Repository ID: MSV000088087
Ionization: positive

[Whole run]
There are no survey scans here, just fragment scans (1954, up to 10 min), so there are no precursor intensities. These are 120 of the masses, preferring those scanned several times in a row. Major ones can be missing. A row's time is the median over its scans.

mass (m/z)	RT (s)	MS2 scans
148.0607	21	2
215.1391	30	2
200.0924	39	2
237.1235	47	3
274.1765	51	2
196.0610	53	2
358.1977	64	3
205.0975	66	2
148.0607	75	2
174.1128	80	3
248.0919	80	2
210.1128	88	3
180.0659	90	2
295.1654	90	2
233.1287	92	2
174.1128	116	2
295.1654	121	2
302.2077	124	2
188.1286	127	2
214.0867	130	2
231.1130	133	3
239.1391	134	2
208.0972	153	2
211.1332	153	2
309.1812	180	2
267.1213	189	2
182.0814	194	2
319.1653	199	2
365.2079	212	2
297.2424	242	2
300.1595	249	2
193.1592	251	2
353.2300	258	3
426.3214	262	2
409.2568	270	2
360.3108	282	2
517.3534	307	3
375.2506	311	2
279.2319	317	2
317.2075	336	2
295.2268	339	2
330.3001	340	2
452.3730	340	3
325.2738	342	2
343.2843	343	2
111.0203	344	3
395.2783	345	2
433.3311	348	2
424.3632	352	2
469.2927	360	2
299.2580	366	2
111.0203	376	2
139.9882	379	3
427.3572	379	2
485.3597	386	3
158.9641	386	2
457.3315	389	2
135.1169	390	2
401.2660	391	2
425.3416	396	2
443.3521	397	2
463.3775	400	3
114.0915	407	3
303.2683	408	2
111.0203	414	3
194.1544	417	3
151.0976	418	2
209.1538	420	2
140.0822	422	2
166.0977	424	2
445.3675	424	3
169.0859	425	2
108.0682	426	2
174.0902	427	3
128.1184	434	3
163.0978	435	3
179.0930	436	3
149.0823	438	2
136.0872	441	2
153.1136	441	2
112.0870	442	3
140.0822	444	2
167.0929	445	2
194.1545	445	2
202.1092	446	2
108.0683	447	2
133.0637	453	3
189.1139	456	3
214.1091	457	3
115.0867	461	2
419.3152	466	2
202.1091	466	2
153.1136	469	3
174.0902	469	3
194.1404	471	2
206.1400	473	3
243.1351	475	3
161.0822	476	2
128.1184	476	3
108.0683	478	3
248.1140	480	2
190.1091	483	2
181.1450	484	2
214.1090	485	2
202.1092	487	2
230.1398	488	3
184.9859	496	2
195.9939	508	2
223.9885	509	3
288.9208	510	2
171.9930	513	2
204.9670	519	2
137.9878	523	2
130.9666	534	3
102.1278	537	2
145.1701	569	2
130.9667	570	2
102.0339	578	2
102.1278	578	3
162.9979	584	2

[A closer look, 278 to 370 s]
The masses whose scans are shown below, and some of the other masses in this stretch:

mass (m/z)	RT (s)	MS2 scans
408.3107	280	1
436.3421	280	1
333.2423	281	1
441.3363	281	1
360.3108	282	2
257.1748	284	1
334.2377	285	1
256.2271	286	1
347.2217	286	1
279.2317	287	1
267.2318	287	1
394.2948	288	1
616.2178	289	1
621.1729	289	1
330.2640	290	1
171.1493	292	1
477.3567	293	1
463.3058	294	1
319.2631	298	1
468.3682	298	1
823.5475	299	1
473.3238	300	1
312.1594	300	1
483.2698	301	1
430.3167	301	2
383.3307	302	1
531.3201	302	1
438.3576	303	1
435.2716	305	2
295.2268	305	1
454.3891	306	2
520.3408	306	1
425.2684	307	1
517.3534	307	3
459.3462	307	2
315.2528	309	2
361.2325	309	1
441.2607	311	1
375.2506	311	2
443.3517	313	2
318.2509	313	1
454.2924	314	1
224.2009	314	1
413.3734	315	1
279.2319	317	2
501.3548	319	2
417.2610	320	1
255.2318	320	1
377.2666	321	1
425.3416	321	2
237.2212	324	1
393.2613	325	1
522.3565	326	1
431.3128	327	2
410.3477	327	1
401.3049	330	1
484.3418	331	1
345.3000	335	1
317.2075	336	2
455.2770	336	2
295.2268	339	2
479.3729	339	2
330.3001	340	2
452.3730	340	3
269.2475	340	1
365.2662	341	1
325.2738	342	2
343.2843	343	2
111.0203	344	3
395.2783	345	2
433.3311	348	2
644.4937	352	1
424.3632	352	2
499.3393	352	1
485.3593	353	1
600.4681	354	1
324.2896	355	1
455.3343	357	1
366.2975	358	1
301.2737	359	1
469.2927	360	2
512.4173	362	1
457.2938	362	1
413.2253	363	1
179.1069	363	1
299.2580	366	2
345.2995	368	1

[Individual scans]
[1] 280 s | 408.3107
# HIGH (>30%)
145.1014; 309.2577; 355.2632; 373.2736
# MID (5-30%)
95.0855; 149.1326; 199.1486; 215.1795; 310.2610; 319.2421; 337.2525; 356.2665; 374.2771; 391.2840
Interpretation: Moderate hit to 12-Ketolithocholic acid, CC(CCC(=O)O)C1CCC2C3CCC4CC(O)CCC4(C)C3CC(=O)C12C; C24H38O4 as [M+NH4]+. The formula is firmer than the structure.
Peaks:
- 95.0855 C7H11+
- 145.1014 C11H13+
- 149.1326 C11H17+
- 199.1486 C15H19+
- 215.1795 C16H23+
- 309.2577 C23H33+
- 337.2525 C24H33O+
- 355.2632 C24H35O2+
- 373.2736 C24H37O3+
- 391.2840 C24H39O4+

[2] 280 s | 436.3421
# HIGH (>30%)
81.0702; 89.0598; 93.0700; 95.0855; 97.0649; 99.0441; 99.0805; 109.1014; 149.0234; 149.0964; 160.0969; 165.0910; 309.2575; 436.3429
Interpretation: Composition C26H46NO4+; not identified further.
Peaks:
- 81.0702 C6H9+
- 93.0700 C7H9+
- 95.0855 C7H11+
- 97.0649 C6H9O+
- 99.0441 C5H7O2+
- 99.0805 C6H11O+
- 109.1014 C8H13+
- 149.0234 C8H5O3+
- 149.0964 C10H13O+
- 160.0969 C7H14NO3+
- 165.0910 C10H13O2+
- 309.2575 C23H33+
- 436.3429 C26H46NO4+ precursor

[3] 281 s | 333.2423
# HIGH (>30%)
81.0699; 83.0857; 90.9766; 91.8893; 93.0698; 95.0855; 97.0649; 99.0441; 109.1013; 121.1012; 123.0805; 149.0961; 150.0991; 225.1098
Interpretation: Composition C21H33O3+; not identified further.
Peaks:
- 81.0699 C6H9+
- 83.0857 C6H11+
- 93.0698 C7H9+
- 95.0855 C7H11+
- 97.0649 C6H9O+
- 99.0441 C5H7O2+
- 109.1013 C8H13+
- 121.1012 C9H13+
- 123.0805 C8H11O+
- 149.0961 C10H13O+
Candidates for C21H32O3 [M+H]+, with the chance of each:
- oxymetholone, CC12CC(=CO)C(=O)CC1CCC1C2CCC2(C)C1CCC2(C)O: 26%
- not listed: 74%

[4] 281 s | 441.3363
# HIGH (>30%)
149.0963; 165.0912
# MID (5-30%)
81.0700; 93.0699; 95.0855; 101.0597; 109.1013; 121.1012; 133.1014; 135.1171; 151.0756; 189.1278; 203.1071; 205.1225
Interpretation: Composition C29H45O3+; not identified further.
Peaks:
- 81.0700 C6H9+
- 93.0699 C7H9+
- 95.0855 C7H11+
- 101.0597 C5H9O2+
- 109.1013 C8H13+
- 121.1012 C9H13+
- 133.1014 C10H13+
- 135.1171 C10H15+
- 149.0963 C10H13O+
- 151.0756 C9H11O2+
- 165.0912 C10H13O2+
- 189.1278 C13H17O+
- 203.1071 C13H15O2+
- 205.1225 C13H17O2+

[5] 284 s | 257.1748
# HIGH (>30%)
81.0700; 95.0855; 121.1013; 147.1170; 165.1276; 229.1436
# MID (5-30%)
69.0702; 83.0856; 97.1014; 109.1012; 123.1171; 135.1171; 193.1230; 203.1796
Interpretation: Likely formula C14H24O4 ([M+H]+, ion C14H25O4+).
Peaks:
- 69.0702 C5H9+
- 81.0700 C6H9+
- 83.0856 C6H11+
- 95.0855 C7H11+
- 97.1014 C7H13+
- 109.1012 C8H13+
- 121.1013 C9H13+
- 123.1171 C9H15+
- 135.1171 C10H15+
- 147.1170 C11H15+
- 165.1276 C11H17O+
- 193.1230 C12H17O2+
- 229.1436 C12H21O4+

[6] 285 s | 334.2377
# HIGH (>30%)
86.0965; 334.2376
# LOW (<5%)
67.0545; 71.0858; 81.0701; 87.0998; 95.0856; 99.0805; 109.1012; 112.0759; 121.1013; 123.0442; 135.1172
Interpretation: Composition C20H32NO3+; not identified further.
Peaks:
- 86.0965 C5H12N+
- 123.0442 C7H7O2+
- 334.2376 C20H32NO3+ precursor

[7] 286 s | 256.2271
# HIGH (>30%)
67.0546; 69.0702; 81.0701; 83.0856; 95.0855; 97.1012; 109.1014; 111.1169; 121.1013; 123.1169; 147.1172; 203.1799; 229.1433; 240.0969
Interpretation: Composition C15H30NO2+; not identified further.
Peaks:
- 67.0546 C5H7+
- 69.0702 C5H9+
- 81.0701 C6H9+
- 83.0856 C6H11+
- 95.0855 C7H11+
- 97.1012 C7H13+
- 109.1014 C8H13+
- 111.1169 C8H15+
- 121.1013 C9H13+
- 123.1169 C9H15+
- 203.1799 C15H23+

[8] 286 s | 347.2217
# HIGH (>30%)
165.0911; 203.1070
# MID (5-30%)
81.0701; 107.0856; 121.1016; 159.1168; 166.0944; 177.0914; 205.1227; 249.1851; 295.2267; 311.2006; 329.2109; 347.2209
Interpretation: Composition C21H31O4+; not identified further.
Peaks:
- 81.0701 C6H9+
- 107.0856 C8H11+
- 121.1016 C9H13+
- 159.1168 C12H15+
- 165.0911 C10H13O2+
- 177.0914 C11H13O2+
- 203.1070 C13H15O2+
- 205.1227 C13H17O2+
- 249.1851 C16H25O2+
- 311.2006 C21H27O2+
- 329.2109 C21H29O3+
- 347.2209 C21H31O4+ precursor

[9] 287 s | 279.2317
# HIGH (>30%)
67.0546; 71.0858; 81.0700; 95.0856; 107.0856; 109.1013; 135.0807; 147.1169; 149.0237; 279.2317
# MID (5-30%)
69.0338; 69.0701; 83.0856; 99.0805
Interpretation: Composition C18H31O2+; not identified further.
Peaks:
- 67.0546 C5H7+
- 69.0338 C4H5O+
- 69.0701 C5H9+
- 71.0858 C5H11+
- 81.0700 C6H9+
- 83.0856 C6H11+
- 95.0856 C7H11+
- 99.0805 C6H11O+
- 107.0856 C8H11+
- 109.1013 C8H13+
- 135.0807 C9H11O+
- 147.1169 C11H15+
- 279.2317 C18H31O2+ precursor

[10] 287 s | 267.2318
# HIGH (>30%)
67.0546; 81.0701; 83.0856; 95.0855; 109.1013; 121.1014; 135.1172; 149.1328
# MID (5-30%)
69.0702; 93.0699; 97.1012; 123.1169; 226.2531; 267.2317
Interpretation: Composition C17H31O2+; not identified further.
Peaks:
- 67.0546 C5H7+
- 69.0702 C5H9+
- 81.0701 C6H9+
- 83.0856 C6H11+
- 93.0699 C7H9+
- 95.0855 C7H11+
- 97.1012 C7H13+
- 109.1013 C8H13+
- 121.1014 C9H13+
- 123.1169 C9H15+
- 135.1172 C10H15+
- 149.1328 C11H17+
- 267.2317 C17H31O2+ precursor

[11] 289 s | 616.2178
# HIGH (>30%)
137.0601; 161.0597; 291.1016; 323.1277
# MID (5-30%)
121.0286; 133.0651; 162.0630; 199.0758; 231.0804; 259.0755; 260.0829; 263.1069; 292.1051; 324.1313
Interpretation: Likely Quiquesetinerviusin a, COc1cc(C2Oc3c(OC)cc(C=CCOC(=O)c4ccc(O)cc4)cc3C2COC(=O)c2ccc(O)cc2)ccc1O (C34H30O10, [M+NH4]+).
Peaks:
- 121.0286 C7H5O2+
- 133.0651 C9H9O+
- 137.0601 C8H9O2+
- 161.0597 C10H9O2+
- 199.0758 C13H11O2+
- 231.0804 C17H11O+
- 259.0755 C18H11O2+
- 260.0829 C18H12O2+•
- 263.1069 C18H15O2+
- 291.1016 C19H15O3+
- 323.1277 C20H19O4+
Candidates for C34H30O10 [M+NH4]+, with the chance of each:
- Quiquesetinerviusin a, COc1cc(C2Oc3c(OC)cc(C=CCOC(=O)c4ccc(O)cc4)cc3C2COC(=O)c2ccc(O)cc2)ccc1O: 75%
- not listed: 25%

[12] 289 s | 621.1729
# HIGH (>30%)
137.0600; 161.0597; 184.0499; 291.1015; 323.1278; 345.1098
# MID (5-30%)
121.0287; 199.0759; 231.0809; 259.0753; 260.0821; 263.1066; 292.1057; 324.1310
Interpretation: Elutes with scan 11, and together they fit one molecule, C34H30O10, as [M+NH4]+ there and [M+Na]+ here. Likely Quiquesetinerviusin a, COc1cc(C2Oc3c(OC)cc(C=CCOC(=O)c4ccc(O)cc4)cc3C2COC(=O)c2ccc(O)cc2)ccc1O (C34H30O10, [M+Na]+). This ion alone may not settle the call.
Peaks:
- 121.0287 C7H5O2+
- 137.0600 C8H9O2+
- 161.0597 C10H9O2+
- 184.0499 C10H9NaO2+•
- 199.0759 C13H11O2+
- 231.0809 C17H11O+
- 259.0753 C18H11O2+
- 263.1066 C18H15O2+
- 291.1015 C19H15O3+
- 323.1278 C20H19O4+
- 345.1098 C20H18NaO4+

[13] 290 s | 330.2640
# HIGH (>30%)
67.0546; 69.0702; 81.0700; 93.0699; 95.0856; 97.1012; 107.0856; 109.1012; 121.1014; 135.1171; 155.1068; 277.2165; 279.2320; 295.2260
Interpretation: Composition C18H36NO4+; not identified further.
Peaks:
- 67.0546 C5H7+
- 69.0702 C5H9+
- 81.0700 C6H9+
- 93.0699 C7H9+
- 95.0856 C7H11+
- 97.1012 C7H13+
- 107.0856 C8H11+
- 109.1012 C8H13+
- 121.1014 C9H13+
- 135.1171 C10H15+
- 155.1068 C9H15O2+
- 277.2165 C18H29O2+

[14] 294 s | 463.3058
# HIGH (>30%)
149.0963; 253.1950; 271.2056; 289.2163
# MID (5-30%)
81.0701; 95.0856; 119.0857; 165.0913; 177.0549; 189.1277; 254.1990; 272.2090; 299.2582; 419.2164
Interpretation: Likely formula C27H42O6 ([M+H]+, ion C27H43O6+).
Peaks:
- 81.0701 C6H9+
- 95.0856 C7H11+
- 119.0857 C9H11+
- 149.0963 C10H13O+
- 165.0913 C10H13O2+
- 177.0549 C10H9O3+
- 189.1277 C13H17O+
- 253.1950 C19H25+
- 271.2056 C19H27O+
- 289.2163 C19H29O2+
- 299.2582 C18H35O3+

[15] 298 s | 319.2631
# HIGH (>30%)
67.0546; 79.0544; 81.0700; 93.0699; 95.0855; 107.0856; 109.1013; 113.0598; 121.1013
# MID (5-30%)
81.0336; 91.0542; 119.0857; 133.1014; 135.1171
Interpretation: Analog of FA 18:4; mass difference +42.0470, +C3H6. Ion C21H35O2+, neutral C21H34O2. Probably C3H6 more (longer chain); the site is not known. The link is tentative.
Peaks:
- 67.0546 C5H7+
- 79.0544 C6H7+
- 81.0336 C5H5O+
- 81.0700 C6H9+
- 91.0542 C7H7+
- 93.0699 C7H9+
- 95.0855 C7H11+
- 107.0856 C8H11+
- 109.1013 C8H13+
- 119.0857 C9H11+
- 121.1013 C9H13+
- 133.1014 C10H13+
- 135.1171 C10H15+

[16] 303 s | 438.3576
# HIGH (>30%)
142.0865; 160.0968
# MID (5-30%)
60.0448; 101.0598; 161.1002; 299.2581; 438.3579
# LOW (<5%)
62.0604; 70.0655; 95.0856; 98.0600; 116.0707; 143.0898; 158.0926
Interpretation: Composition C26H48NO4+; not identified further.
Peaks:
- 60.0448 C2H6NO+
- 70.0655 C4H8N+
- 101.0598 C5H9O2+
- 142.0865 C7H12NO2+
- 160.0968 C7H14NO3+
- 299.2581 C18H35O3+
- 438.3579 C26H48NO4+ precursor

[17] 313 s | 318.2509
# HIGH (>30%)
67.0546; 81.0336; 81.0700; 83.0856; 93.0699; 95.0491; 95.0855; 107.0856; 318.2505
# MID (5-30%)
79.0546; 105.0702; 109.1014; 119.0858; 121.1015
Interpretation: Composition C21H33O2+; not identified further. What was isolated is the M+1 isotope of that ion.

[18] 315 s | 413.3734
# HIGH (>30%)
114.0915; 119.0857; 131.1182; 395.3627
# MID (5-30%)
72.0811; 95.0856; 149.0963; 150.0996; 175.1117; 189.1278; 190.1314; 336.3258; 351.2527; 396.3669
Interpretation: Ion formula probably C24H49N2O3+.
Peaks:
- 72.0811 C4H10N+
- 95.0856 C7H11+
- 114.0915 C6H12NO+
- 119.0857 C9H11+
- 131.1182 C6H15N2O+
- 149.0963 C10H13O+
- 175.1117 C12H15O+
- 189.1278 C13H17O+
- 336.3258 C22H42NO+
- 395.3627 C24H47N2O2+

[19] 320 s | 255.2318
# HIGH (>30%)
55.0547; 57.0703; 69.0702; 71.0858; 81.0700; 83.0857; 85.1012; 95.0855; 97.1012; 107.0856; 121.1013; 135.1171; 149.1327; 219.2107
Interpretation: Composition C16H31O2+; not identified further. Likely class: Fatty Acyls.
Peaks:
- 55.0547 C4H7+
- 57.0703 C4H9+
- 69.0702 C5H9+
- 71.0858 C5H11+
- 81.0700 C6H9+
- 83.0857 C6H11+
- 85.1012 C6H13+
- 95.0855 C7H11+
- 97.1012 C7H13+
- 107.0856 C8H11+
- 121.1013 C9H13+
- 135.1171 C10H15+
- 219.2107 C16H27+

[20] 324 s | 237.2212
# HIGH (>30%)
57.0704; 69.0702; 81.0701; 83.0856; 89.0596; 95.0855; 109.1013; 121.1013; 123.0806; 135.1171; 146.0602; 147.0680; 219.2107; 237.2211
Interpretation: Composition C16H29O+; not identified further.
Peaks:
- 57.0704 C4H9+
- 69.0702 C5H9+
- 81.0701 C6H9+
- 83.0856 C6H11+
- 95.0855 C7H11+
- 109.1013 C8H13+
- 121.1013 C9H13+
- 123.0806 C8H11O+
- 135.1171 C10H15+
- 219.2107 C16H27+
- 237.2211 C16H29O+ precursor

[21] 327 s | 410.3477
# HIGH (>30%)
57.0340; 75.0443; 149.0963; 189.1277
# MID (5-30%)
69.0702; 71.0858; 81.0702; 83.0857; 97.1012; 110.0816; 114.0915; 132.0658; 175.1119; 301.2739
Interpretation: Composition C21H48NO6+; not identified further.
Peaks:
- 57.0340 C3H5O+
- 69.0702 C5H9+
- 71.0858 C5H11+
- 75.0443 C3H7O2+
- 81.0702 C6H9+
- 83.0857 C6H11+
- 97.1012 C7H13+
- 149.0963 C10H13O+
- 175.1119 C12H15O+
- 189.1277 C13H17O+
- 301.2739 C18H37O3+

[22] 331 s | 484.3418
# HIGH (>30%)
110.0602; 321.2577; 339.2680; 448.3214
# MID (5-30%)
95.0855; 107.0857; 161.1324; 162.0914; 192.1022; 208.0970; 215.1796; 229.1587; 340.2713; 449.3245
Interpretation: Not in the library, but it fragments like Phe-DCA (CC(CCC(=O)NC(Cc1ccccc1)C(=O)O)C1CCC2C3CCC4CC(O)CCC4(C)C3CC(O)C12C) offset by -56.0262 = -C3H4O. Ion C30H46NO4+, neutral C30H45NO4. The formula is firmer than the structure.
Peaks:
- 95.0855 C7H11+
- 107.0857 C8H11+
- 110.0602 C6H8NO+
- 161.1324 C12H17+
- 192.1022 C11H14NO2+
- 215.1796 C16H23+
- 229.1587 C16H21O+
- 321.2577 C24H33+
- 339.2680 C24H35O+
- 448.3214 C30H42NO2+

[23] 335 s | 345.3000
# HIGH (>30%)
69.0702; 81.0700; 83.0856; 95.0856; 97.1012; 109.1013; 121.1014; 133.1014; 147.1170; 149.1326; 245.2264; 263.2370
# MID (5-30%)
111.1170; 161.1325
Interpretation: Likely formula C20H40O4 ([M+H]+, ion C20H41O4+). Likely class: Fatty Acyls.
Peaks:
- 69.0702 C5H9+
- 81.0700 C6H9+
- 83.0856 C6H11+
- 95.0856 C7H11+
- 97.1012 C7H13+
- 109.1013 C8H13+
- 111.1170 C8H15+
- 121.1014 C9H13+
- 133.1014 C10H13+
- 147.1170 C11H15+
- 149.1326 C11H17+
- 161.1325 C12H17+
- 245.2264 C18H29+
- 263.2370 C18H31O+
Candidates for C20H40O4 [M+H]+, with the chance of each:
- ethyl 10,18-dihydroxyoctadecanoate, CCOC(=O)CCCCCCCCC(O)CCCCCCCCO: 9%
- ethyl 9,18-dihydroxyoctadecanoate, CCOC(=O)CCCCCCCC(O)CCCCCCCCCO: 7%
- not listed: 84%

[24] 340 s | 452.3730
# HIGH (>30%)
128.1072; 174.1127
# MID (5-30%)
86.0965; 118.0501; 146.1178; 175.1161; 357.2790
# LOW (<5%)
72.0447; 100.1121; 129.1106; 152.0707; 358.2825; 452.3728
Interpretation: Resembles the [M+H]+ spectrum of FA 19:1 amide of leucine (m/z 410.3629); the precursor differs by +C2H2O. Ion C27H50NO4+, neutral C27H49NO4. The scaffold is a hypothesis.
Peaks:
- 86.0965 C5H12N+
- 128.1072 C7H14NO+
- 174.1127 C8H16NO3+
- 452.3728 C27H50NO4+ precursor

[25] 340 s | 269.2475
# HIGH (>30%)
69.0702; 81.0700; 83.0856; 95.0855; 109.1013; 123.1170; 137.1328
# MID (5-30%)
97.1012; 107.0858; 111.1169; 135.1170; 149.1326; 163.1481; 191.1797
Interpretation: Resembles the [M+H]+ spectrum of FA 16:1 (m/z 255.2319); the precursor differs by +CH2. That gives C17H32O2 ([M+H]+). Probably one more CH2 (methylated form or homolog); the site is not known. Treat the relationship as a lead only.
Peaks:
- 69.0702 C5H9+
- 81.0700 C6H9+
- 83.0856 C6H11+
- 95.0855 C7H11+
- 97.1012 C7H13+
- 107.0858 C8H11+
- 109.1013 C8H13+
- 111.1169 C8H15+
- 123.1170 C9H15+
- 135.1170 C10H15+
- 137.1328 C10H17+
- 191.1797 C14H23+

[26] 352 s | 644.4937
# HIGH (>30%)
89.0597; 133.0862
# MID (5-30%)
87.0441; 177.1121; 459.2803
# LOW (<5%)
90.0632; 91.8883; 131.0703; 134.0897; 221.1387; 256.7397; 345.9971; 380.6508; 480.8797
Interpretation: Likely formula C32H66O11 ([M+NH4]+, ion C32H70NO11+). Likely class: Organooxygen compounds.
Peaks:
- 87.0441 C4H7O2+
- 89.0597 C4H9O2+
- 133.0862 C6H13O3+
- 177.1121 C8H17O4+
- 459.2803 C20H43O11+
Candidates for C32H66O11 [M+NH4]+, with the chance of each:
- CCCCCCCCCCCCOCCOCCOCCOCCOCCOCCOCCOCCOCCOCCO: 37%
- CC(C)CC(C)CC(CC(C)C)OCCOCCOCCOCCOCCOCCOCCOCCOCCOCCO: 6%
- CCCCCCCCCCC(C)OCCOCCOCCOCCOCCOCCOCCOCCOCCOCCO (in silico): 4%
- not listed: 53%

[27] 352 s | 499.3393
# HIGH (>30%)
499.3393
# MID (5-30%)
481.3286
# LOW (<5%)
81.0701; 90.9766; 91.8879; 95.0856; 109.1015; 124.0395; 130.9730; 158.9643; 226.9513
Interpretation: Likely formula C29H48O5 ([M+Na]+, ion C29H48NaO5+). Likely class: Prenol lipids.
Peaks:
- 81.0701 C6H9+
- 95.0856 C7H11+
- 109.1015 C8H13+
- 481.3286 C29H46NaO4+
- 499.3393 C29H48NaO5+ precursor
Candidates for C29H48O5 [M+Na]+, with the chance of each:
- CC1=C(C)C(=O)C(CCC(C)(O)CCCC(C)CCCC(C)CCCC(C)C(=O)O)=C(C)C1=O: 28%
- Cc1c(C)c2c(c(C)c1O)CCC(C)(CCCC(C)CCCC(C)(O)CCCC(C)C(=O)O)O2 (in silico): 11%
- not listed: 61%

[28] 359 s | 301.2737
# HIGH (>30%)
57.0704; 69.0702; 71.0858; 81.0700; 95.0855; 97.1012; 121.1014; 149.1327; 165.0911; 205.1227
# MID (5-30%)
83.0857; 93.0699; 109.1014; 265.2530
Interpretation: Likely formula C18H36O3 ([M+H]+, ion C18H37O3+).
Peaks:
- 57.0704 C4H9+
- 69.0702 C5H9+
- 71.0858 C5H11+
- 81.0700 C6H9+
- 83.0857 C6H11+
- 93.0699 C7H9+
- 95.0855 C7H11+
- 97.1012 C7H13+
- 109.1014 C8H13+
- 121.1014 C9H13+
- 149.1327 C11H17+
- 265.2530 C18H33O+

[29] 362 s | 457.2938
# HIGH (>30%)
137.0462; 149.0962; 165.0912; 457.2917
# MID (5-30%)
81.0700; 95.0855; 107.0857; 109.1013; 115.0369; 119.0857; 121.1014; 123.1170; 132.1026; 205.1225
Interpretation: Ion formula probably C26H42NaO5+. A better scan would help confirm this.
Peaks:
- 81.0700 C6H9+
- 95.0855 C7H11+
- 107.0857 C8H11+
- 109.1013 C8H13+
- 115.0369 C3H8NaO3+
- 119.0857 C9H11+
- 121.1014 C9H13+
- 123.1170 C9H15+
- 149.0962 C10H13O+
- 165.0912 C10H13O2+
- 205.1225 C13H17O2+
- 457.2917 C26H42NaO5+ precursor

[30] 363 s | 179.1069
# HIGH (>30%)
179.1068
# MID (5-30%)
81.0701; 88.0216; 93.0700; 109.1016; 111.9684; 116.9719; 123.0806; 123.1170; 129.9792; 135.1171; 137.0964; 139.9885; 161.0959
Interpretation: Composition C11H15O2+; not identified further.
Peaks:
- 81.0701 C6H9+
- 93.0700 C7H9+
- 109.1016 C8H13+
- 123.0806 C8H11O+
- 123.1170 C9H15+
- 135.1171 C10H15+
- 137.0964 C9H13O+
- 161.0959 C11H13O+
- 179.1068 C11H15O2+ precursor

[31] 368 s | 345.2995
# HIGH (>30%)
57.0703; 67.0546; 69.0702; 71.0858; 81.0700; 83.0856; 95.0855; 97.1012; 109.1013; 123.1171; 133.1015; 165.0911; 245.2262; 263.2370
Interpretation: Likely formula C20H40O4 ([M+H]+, ion C20H41O4+).
Peaks:
- 57.0703 C4H9+
- 67.0546 C5H7+
- 69.0702 C5H9+
- 71.0858 C5H11+
- 81.0700 C6H9+
- 83.0856 C6H11+
- 95.0855 C7H11+
- 97.1012 C7H13+
- 109.1013 C8H13+
- 123.1171 C9H15+
- 133.1015 C10H13+
- 245.2262 C18H29+
- 263.2370 C18H31O+

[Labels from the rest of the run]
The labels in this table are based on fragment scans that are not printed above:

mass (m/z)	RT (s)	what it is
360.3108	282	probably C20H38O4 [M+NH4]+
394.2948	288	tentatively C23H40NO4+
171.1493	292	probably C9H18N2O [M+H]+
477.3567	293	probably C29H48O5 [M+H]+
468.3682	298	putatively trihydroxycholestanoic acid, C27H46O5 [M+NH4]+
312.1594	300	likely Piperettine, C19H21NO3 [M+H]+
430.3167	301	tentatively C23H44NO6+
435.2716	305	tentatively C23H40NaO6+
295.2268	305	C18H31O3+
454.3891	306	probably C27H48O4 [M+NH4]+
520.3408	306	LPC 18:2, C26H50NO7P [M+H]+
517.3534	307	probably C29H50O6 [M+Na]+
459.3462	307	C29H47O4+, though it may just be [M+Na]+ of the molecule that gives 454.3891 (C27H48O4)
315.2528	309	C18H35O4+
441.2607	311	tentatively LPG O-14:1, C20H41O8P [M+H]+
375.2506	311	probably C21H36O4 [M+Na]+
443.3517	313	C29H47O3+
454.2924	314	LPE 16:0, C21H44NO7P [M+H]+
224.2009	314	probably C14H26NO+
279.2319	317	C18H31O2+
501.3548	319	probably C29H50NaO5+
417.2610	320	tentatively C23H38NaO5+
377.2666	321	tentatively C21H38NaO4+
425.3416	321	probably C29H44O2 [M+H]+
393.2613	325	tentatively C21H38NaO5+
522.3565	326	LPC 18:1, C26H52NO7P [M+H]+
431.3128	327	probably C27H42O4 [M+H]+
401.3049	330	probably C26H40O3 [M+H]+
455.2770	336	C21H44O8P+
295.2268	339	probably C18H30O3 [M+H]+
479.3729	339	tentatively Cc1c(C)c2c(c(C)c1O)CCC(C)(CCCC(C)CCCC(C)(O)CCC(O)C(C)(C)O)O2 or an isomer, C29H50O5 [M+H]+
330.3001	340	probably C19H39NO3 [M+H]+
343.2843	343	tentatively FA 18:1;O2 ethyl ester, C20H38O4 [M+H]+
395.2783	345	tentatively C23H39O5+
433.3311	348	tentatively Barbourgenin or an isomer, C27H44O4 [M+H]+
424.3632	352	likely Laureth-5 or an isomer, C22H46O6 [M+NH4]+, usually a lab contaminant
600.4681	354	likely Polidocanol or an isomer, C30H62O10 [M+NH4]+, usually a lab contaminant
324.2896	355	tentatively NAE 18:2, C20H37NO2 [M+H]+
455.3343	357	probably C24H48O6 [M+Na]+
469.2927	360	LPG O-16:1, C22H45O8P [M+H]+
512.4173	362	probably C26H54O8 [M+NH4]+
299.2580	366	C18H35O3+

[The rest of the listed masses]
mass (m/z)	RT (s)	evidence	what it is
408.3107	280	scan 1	tentatively 12-Ketolithocholic acid or an isomer, C24H38O4 [M+NH4]+
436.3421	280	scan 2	C26H46NO4+
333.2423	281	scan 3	C21H33O3+
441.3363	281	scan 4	C29H45O3+
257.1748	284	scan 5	probably C14H24O4 [M+H]+
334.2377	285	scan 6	C20H32NO3+
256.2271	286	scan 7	C15H30NO2+
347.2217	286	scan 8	C21H31O4+
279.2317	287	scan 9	C18H31O2+
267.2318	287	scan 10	C17H31O2+
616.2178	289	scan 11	likely Quiquesetinerviusin a, C34H30O10 [M+NH4]+
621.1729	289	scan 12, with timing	probably [M+Na]+ of the molecule that gives 616.2178 (likely Quiquesetinerviusin a)
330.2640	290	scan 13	C18H36NO4+
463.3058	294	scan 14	probably C27H42O6 [M+H]+
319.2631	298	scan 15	C21H35O2+
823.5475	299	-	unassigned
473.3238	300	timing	probably [M+Na]+ of the molecule that gives 468.3682 (putatively trihydroxycholestanoic acid)
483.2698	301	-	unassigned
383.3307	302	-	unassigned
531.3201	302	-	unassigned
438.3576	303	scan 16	C26H48NO4+
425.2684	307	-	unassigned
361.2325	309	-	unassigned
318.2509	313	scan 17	perhaps an isotope peak of C21H33O2+
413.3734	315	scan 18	tentatively C24H49N2O3+
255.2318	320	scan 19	C16H31O2+
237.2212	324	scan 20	C16H29O+
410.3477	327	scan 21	C21H48NO6+
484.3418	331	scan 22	C30H46NO4+
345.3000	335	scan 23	probably C20H40O4 [M+H]+
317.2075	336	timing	probably [M+Na]+ of the molecule that gives 295.2268 (C18H30O3)
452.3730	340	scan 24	probably C27H49NO4 [M+H]+
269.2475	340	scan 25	probably C17H32O2 [M+H]+
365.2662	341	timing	probably [M+Na]+ of the molecule that gives 343.2843 (tentatively FA 18:1;O2 ethyl ester)
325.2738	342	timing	probably [M+H-H2O]+ of the molecule that gives 343.2843 (tentatively FA 18:1;O2 ethyl ester)
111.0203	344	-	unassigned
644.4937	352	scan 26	probably C32H66O11 [M+NH4]+
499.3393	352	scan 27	probably C29H48O5 [M+Na]+
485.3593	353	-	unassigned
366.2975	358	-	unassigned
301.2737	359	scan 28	probably C18H36O3 [M+H]+
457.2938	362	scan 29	tentatively C26H42NaO5+
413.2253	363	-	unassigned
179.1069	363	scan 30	C11H15O2+
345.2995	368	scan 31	probably C20H40O4 [M+H]+

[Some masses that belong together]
- At 289 s, 2 masses probably come from one molecule, likely Quiquesetinerviusin a (C34H30O10): 616.2178 [M+NH4]+ and 621.1729 [M+Na]+.
- At 298 s, 2 masses probably come from one molecule, putatively trihydroxycholestanoic acid (C27H46O5): 468.3682 [M+NH4]+ and 473.3238 [M+Na]+.
- At 339 s, 2 masses probably come from one molecule, C18H30O3: 295.2268 [M+H]+ and 317.2075 [M+Na]+.
- At 343 s, 3 masses probably come from one molecule, tentatively FA 18:1;O2 ethyl ester (C20H38O4): 343.2843 [M+H]+, 365.2662 [M+Na]+ and 325.2738 [M+H-H2O]+.